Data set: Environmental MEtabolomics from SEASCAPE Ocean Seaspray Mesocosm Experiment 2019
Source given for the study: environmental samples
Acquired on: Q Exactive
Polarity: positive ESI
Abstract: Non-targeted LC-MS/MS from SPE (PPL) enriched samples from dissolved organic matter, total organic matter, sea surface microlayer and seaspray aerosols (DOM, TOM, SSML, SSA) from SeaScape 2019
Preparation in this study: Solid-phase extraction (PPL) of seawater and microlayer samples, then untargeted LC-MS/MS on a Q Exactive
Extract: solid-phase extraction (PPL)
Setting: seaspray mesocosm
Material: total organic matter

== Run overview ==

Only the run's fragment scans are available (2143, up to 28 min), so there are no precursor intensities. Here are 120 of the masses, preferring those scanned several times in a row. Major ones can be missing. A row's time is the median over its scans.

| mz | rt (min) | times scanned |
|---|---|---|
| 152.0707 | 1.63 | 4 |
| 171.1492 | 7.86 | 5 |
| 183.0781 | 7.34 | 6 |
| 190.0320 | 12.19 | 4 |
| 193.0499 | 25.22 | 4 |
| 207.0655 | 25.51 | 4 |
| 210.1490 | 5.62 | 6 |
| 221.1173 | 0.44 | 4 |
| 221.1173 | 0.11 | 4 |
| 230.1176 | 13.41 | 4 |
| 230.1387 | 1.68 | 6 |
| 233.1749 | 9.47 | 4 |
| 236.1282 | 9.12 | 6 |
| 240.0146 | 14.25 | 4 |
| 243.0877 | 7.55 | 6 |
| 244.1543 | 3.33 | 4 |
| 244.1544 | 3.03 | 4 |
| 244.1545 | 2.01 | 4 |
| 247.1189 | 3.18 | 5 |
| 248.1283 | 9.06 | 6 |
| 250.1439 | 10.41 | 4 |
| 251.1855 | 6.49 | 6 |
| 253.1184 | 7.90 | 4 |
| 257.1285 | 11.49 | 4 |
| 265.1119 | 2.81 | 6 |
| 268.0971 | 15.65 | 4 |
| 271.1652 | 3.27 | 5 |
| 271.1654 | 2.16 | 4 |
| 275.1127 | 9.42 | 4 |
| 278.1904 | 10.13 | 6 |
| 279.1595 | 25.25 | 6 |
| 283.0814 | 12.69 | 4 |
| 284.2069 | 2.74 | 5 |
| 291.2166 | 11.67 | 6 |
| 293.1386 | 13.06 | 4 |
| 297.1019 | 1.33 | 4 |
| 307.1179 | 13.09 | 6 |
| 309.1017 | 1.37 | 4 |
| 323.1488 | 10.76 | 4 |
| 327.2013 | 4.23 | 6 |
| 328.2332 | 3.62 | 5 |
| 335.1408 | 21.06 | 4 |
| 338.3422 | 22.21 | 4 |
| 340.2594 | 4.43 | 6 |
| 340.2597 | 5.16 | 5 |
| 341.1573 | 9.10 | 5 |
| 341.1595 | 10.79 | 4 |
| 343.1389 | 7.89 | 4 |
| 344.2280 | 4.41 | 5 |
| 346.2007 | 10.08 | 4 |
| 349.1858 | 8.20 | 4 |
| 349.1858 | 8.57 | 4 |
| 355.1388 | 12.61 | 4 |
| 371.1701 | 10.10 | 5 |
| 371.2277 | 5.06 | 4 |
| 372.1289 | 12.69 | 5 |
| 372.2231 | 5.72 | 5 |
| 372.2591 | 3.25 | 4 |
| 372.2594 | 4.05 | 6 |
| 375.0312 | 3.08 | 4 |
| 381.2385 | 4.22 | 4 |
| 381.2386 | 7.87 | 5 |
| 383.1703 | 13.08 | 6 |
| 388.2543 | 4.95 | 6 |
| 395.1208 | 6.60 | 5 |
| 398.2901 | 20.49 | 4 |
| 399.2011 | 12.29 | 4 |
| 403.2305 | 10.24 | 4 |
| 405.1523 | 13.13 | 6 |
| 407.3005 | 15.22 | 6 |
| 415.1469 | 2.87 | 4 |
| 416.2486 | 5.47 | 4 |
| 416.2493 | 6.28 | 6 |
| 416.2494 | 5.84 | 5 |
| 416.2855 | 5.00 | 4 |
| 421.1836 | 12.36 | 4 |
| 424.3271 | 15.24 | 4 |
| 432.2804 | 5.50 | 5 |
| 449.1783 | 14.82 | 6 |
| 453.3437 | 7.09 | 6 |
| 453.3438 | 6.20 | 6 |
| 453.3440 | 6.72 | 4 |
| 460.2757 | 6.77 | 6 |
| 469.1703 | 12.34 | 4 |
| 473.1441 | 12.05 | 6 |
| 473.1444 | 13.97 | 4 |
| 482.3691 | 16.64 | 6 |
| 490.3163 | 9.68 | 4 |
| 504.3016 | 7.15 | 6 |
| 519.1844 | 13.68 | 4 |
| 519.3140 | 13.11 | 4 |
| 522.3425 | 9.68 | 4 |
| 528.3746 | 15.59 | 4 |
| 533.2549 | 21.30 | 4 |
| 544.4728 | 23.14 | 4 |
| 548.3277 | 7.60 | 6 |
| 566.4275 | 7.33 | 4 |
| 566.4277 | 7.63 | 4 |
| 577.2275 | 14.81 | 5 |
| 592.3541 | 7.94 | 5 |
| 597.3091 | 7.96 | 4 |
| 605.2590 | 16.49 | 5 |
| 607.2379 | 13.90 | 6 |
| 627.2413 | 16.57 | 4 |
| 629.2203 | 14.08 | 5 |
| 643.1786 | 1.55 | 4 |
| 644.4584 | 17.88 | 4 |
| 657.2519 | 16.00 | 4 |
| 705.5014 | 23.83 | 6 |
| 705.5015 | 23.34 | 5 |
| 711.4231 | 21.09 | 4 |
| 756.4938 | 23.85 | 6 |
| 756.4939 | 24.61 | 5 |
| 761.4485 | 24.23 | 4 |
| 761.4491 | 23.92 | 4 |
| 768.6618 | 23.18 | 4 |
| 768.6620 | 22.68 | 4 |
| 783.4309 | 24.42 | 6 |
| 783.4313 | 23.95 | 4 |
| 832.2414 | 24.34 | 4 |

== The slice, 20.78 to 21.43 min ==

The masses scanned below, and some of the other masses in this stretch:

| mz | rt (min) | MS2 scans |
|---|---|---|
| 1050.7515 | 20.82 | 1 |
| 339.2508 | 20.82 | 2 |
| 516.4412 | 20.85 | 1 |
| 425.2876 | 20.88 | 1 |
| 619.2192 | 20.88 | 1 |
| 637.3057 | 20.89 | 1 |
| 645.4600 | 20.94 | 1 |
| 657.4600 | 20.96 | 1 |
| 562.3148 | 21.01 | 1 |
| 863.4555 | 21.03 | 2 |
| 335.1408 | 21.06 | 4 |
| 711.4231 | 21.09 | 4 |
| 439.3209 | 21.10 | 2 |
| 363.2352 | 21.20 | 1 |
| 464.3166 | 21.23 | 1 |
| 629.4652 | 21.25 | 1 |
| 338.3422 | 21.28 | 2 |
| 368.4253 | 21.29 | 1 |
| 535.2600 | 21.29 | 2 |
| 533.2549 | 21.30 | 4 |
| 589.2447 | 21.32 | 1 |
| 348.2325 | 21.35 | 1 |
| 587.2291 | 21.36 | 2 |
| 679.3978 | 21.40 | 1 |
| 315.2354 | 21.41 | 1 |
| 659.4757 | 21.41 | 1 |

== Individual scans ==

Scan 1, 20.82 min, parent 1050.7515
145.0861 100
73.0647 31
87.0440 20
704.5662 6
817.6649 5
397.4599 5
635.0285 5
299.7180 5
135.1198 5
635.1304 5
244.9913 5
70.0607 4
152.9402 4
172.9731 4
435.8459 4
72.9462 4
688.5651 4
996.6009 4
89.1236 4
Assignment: Small ions: 145.0861 C7H13O3+, 87.0440 C4H7O2+, 73.0647 C4H9O+.

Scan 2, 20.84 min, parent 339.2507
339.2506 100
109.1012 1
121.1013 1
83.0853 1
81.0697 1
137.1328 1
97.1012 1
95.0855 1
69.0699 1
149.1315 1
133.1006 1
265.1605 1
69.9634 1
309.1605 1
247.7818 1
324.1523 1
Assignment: Ion formula probably C18H36NaO4+. Confidence 0.63.
Structure candidates for C18H36O4 [M+Na]+, most likely first:
- 9,10-Dihydroxystearic acid, CCCCCCCCC(O)C(O)CCCCCCCC(=O)O 0.43
- something else 0.57
Assigned peaks:
- 69.0699: C5H9+
- 81.0697: C6H9+
- 83.0853: C6H11+
- 95.0855: C7H11+
- 97.1012: C7H13+
- 109.1012: C8H13+
- 121.1013: C9H13+
- 133.1006: C10H13+
- 137.1328: C10H17+
- 339.2506: C18H36NaO4+ precursor

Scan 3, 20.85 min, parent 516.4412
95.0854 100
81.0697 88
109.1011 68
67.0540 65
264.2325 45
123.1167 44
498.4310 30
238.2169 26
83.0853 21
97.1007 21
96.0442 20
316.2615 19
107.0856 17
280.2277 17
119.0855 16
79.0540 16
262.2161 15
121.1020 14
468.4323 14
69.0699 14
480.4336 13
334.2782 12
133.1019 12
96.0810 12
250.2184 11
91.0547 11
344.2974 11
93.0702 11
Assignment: Composition C33H58NO3+; not identified further. Confidence 0.95.
Assigned peaks:
- 67.0540: C5H7+
- 69.0699: C5H9+
- 79.0540: C6H7+
- 81.0697: C6H9+
- 83.0853: C6H11+
- 91.0547: C7H7+
- 93.0702: C7H9+
- 95.0854: C7H11+
- 96.0442: C5H6NO+
- 96.0810: C6H10N+
- 97.1007: C7H13+
- 107.0856: C8H11+
- 109.1011: C8H13+
- 119.0855: C9H11+
- 121.1020: C9H13+
- 123.1167: C9H15+
- 133.1019: C10H13+
- 238.2169: C15H28NO+
- 262.2161: C17H28NO+
- 264.2325: C17H30NO+
- 280.2277: C17H30NO2+
- 498.4310: C33H56NO2+ loss of H2O

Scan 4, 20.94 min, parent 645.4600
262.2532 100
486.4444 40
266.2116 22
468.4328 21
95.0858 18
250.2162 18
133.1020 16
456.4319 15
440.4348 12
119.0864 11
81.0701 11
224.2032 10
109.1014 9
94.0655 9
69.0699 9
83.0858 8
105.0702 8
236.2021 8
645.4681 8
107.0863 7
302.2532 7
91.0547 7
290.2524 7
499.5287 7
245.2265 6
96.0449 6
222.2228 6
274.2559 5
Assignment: Small ions: 109.1014 C8H13+, 105.0702 C8H9+, 96.0449 C5H6NO+, 95.0858 C7H11+, 94.0655 C6H8N+, 91.0547 C7H7+, 83.0858 C6H11+, 81.0701 C6H9+, 69.0699 C5H9+.

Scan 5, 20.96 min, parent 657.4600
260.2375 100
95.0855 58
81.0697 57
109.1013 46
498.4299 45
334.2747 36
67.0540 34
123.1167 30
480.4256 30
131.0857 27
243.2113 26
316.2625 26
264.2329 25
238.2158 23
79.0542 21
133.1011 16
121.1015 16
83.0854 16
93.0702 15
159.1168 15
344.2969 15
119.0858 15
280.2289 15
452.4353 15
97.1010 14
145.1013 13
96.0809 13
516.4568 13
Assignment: Small ions: 159.1168 C12H15+, 145.1013 C11H13+, 133.1011 C10H13+, 131.0857 C10H11+, 123.1167 C9H15+, 121.1015 C9H13+, 119.0858 C9H11+, 109.1013 C8H13+, 97.1010 C7H13+, 96.0809 C6H10N+, 95.0855 C7H11+, 93.0702 C7H9+, 83.0854 C6H11+, 81.0697 C6H9+, 79.0542 C6H7+, 67.0540 C5H7+.

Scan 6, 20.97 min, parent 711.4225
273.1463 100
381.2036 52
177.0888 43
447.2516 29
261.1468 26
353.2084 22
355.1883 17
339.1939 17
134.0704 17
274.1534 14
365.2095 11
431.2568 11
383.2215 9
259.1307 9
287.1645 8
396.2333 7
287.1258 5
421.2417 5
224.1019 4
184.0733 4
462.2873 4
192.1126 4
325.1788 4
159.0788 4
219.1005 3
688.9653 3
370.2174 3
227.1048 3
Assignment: Ranked ion formulas (unconfirmed): C43H60NaO7+ 0.15.

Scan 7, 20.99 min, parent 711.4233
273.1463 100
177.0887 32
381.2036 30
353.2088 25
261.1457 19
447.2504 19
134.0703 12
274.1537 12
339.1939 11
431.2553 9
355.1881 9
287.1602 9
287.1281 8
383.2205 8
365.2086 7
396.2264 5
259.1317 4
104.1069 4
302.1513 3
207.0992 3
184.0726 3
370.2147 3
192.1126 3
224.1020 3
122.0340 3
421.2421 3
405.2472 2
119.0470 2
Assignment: Ranked ion formulas (unconfirmed): C43H60NaO7+ 0.14.

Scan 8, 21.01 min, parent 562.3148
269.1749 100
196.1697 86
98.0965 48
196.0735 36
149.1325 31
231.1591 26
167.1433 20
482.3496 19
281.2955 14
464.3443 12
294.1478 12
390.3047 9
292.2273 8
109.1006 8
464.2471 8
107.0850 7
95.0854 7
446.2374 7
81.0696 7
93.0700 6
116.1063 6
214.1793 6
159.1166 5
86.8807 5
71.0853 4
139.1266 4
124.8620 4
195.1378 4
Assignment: Precursor loses HPO3 to 482.3496. Small ions: 167.1433 C11H19O+, 149.1325 C11H17+, 107.0850 C8H11+, 98.0965 C6H12N+, 95.0854 C7H11+, 93.0700 C7H9+, 81.0696 C6H9+.

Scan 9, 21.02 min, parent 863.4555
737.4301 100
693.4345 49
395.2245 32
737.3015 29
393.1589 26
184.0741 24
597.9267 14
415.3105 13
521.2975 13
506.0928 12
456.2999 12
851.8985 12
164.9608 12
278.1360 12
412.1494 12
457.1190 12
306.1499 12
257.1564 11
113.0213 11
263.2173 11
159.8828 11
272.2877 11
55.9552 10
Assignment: Composition C47H68NaO13+; not identified further. This ion alone may not settle the call.

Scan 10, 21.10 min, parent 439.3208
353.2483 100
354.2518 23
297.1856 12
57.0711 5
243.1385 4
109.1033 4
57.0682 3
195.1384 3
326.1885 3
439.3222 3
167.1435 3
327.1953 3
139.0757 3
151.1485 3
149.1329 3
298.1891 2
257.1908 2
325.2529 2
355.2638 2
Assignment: Composition C29H43O3+; not identified further. Confidence 0.97.
Assigned peaks:
- 243.1385: C16H19O2+
- 297.1856: C20H25O2+
- 353.2483: C24H33O2+ loss of C5H10O
- 439.3222: C29H43O3+ precursor

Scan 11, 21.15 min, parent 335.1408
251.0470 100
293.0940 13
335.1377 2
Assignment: Ion C18H24O4P+, likely [M+H]+ of C18H23O4P; structure open. Confidence 0.98.
Structure candidates for C18H23O4P [M+H]+, most likely first:
- bis(2-propan-2-ylphenyl) hydrogen phosphate, CC(C)c1ccccc1OP(=O)(O)Oc1ccccc1C(C)C 0.06
- bis(4-propan-2-ylphenyl) hydrogen phosphate, CC(C)c1ccc(OP(=O)(O)Oc2ccc(C(C)C)cc2)cc1 0.06
- bis(3-propan-2-ylphenyl) hydrogen phosphate, CC(C)c1cccc(OP(=O)(O)Oc2cccc(C(C)C)c2)c1 0.06
- something else 0.82
Assigned peaks:
- 251.0470: C12H12O4P+ loss of C6H12
- 293.0940: C15H18O4P+ loss of C3H6
- 335.1377: C18H24O4P+ precursor

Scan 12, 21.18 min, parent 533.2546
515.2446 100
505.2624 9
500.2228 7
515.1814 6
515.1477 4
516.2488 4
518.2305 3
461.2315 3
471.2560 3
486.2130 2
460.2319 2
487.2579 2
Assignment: Ion C33H33N4O3+, likely [M+H]+ of C33H32N4O3; structure open. Confidence 0.79.
Assigned peaks:
- 515.2446: C33H31N4O2+ loss of H2O

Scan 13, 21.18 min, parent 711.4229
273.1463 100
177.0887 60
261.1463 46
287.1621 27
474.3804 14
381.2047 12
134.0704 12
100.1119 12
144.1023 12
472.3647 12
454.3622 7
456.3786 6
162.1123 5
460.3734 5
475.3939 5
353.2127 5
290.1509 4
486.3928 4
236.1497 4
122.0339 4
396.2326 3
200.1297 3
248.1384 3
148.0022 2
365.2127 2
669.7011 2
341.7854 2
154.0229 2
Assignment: Small ions: 162.1123 C7H16NO3+, 144.1023 C7H14NO2+, 100.1119 C6H14N+.

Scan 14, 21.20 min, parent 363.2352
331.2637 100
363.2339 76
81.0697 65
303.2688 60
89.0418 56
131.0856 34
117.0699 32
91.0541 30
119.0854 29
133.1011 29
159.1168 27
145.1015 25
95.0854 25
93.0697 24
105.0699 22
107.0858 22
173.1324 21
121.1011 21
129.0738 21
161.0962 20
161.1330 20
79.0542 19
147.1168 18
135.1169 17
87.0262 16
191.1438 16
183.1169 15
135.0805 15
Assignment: The ion is best explained as C22H35O2S+.
Assigned peaks:
- 79.0542: C6H7+
- 81.0697: C6H9+
- 87.0262: C4H7S+
- 89.0418: C4H9S+
- 91.0541: C7H7+
- 93.0697: C7H9+
- 95.0854: C7H11+
- 105.0699: C8H9+
- 107.0858: C8H11+
- 117.0699: C9H9+
- 119.0854: C9H11+
- 121.1011: C9H13+
- 129.0738: C7H13S+
- 131.0856: C10H11+
- 133.1011: C10H13+
- 135.0805: C9H11O+
- 135.1169: C10H15+
- 145.1015: C11H13+
- 147.1168: C11H15+
- 159.1168: C12H15+
- 161.0962: C11H13O+
- 161.1330: C12H17+
- 173.1324: C13H17+
- 183.1169: C14H15+
- 191.1438: C13H19O+
- 303.2688: C21H35O+ loss of COS
- 331.2637: C22H35O2+ loss of S
- 363.2339: C22H35O2S+ precursor

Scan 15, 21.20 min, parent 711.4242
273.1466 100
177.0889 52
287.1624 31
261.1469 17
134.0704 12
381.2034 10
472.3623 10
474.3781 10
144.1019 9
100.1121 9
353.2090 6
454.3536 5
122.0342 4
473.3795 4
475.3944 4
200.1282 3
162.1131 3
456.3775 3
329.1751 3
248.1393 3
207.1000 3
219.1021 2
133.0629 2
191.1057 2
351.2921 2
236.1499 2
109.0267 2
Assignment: Small ions: 144.1019 C7H14NO2+, 100.1121 C6H14N+.

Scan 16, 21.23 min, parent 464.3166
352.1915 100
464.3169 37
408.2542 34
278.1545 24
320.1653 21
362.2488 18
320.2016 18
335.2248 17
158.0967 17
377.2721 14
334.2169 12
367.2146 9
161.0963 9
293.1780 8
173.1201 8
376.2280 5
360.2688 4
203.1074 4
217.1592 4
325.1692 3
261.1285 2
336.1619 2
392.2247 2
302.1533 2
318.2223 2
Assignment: Composition C30H42NO3+; not identified further. Confidence 0.92.
Assigned peaks:
- 158.0967: C11H12N+
- 161.0963: C11H13O+
- 203.1074: C13H15O2+
- 278.1545: C19H20NO+
- 320.1653: C21H22NO2+
- 320.2016: C22H26NO+
- 334.2169: C23H28NO+
- 335.2248: C23H29NO+•
- 352.1915: C22H26NO3+
- 360.2688: C26H34N+
- 362.2488: C25H32NO+
- 376.2280: C25H30NO2+ loss of C5H12O
- 377.2721: C26H35NO+•
- 408.2542: C26H34NO3+ loss of C4H8
- 464.3169: C30H42NO3+ precursor

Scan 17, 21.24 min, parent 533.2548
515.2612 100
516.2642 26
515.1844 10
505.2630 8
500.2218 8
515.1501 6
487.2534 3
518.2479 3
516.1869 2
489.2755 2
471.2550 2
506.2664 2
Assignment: Ion formula probably C33H33N4O3+. This scan alone may not settle the call. Much of the strong signal is not assigned to this ion.

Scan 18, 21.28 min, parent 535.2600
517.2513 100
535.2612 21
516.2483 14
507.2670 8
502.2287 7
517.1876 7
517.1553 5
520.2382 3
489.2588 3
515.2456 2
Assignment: Ranked ion formulas (unconfirmed): C22H39N4O11+ 0.08.

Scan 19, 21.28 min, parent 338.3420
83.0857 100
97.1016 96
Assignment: Composition C22H44NO+; not identified further. This scan alone may not settle the call. Confidence 0.98.
Assigned peaks:
- 83.0857: C6H11+
- 97.1016: C7H13+

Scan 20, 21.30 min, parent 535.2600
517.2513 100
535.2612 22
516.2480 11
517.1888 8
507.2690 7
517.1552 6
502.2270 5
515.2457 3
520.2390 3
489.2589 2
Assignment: Ranked ion formulas (unconfirmed): C32H40O5P+ 0.15.

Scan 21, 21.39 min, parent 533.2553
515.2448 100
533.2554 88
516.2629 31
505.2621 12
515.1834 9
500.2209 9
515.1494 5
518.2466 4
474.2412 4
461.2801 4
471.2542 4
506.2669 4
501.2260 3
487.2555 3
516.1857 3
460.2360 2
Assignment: Ion formula probably C33H33N4O3+. Confidence 0.50.
Structure candidates for C33H32N4O3 [M+H]+, most likely first:
- C=CC1=C(C)C2=NC1=CC1=NC(=CC3=C(C)C4=C(O)C5(O)C(=O)CCC6C(=C5C4=N3)NC(=C2)C6C)C(CC)=C1C 0.12
- C=CC1=C(C)C2=NC1=CC1=NC(=CC3=NC4=C5C6=NC(=C2)C(C)C6CCCC5(O)OC(=O)C4=C3C)C(CC)=C1C (in silico) 0.03
- something else 0.85
Assigned peaks:
- 515.2448: C33H31N4O2+ loss of H2O
- 533.2554: C33H33N4O3+ precursor

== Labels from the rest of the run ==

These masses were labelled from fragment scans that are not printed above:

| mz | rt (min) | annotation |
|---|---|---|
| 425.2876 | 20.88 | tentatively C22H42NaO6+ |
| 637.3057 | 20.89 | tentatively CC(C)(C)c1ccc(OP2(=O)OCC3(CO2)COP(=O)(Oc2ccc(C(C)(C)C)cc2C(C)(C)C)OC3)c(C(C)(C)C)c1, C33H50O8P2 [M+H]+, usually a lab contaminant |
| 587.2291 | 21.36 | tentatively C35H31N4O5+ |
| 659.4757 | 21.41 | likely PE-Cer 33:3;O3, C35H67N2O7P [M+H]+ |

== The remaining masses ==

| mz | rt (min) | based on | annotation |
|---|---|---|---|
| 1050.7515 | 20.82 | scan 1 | unassigned |
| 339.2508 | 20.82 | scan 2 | tentatively C18H36NaO4+ |
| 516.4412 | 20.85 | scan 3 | C33H58NO3+ |
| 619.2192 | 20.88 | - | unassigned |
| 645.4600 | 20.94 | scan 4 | unassigned |
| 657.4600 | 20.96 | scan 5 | unassigned |
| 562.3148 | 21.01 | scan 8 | unassigned |
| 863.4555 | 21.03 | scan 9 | probably C47H68NaO13+ |
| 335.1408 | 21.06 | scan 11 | probably C18H23O4P [M+H]+ |
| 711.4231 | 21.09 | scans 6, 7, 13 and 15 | unassigned |
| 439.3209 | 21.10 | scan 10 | C29H43O3+ |
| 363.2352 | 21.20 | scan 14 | C22H35O2S+ |
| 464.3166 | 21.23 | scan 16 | C30H42NO3+ |
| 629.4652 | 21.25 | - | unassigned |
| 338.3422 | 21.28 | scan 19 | probably C22H44NO+ |
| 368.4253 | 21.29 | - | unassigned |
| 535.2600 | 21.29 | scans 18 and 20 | unassigned |
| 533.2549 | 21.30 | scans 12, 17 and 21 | probably C33H32N4O3 [M+H]+ |
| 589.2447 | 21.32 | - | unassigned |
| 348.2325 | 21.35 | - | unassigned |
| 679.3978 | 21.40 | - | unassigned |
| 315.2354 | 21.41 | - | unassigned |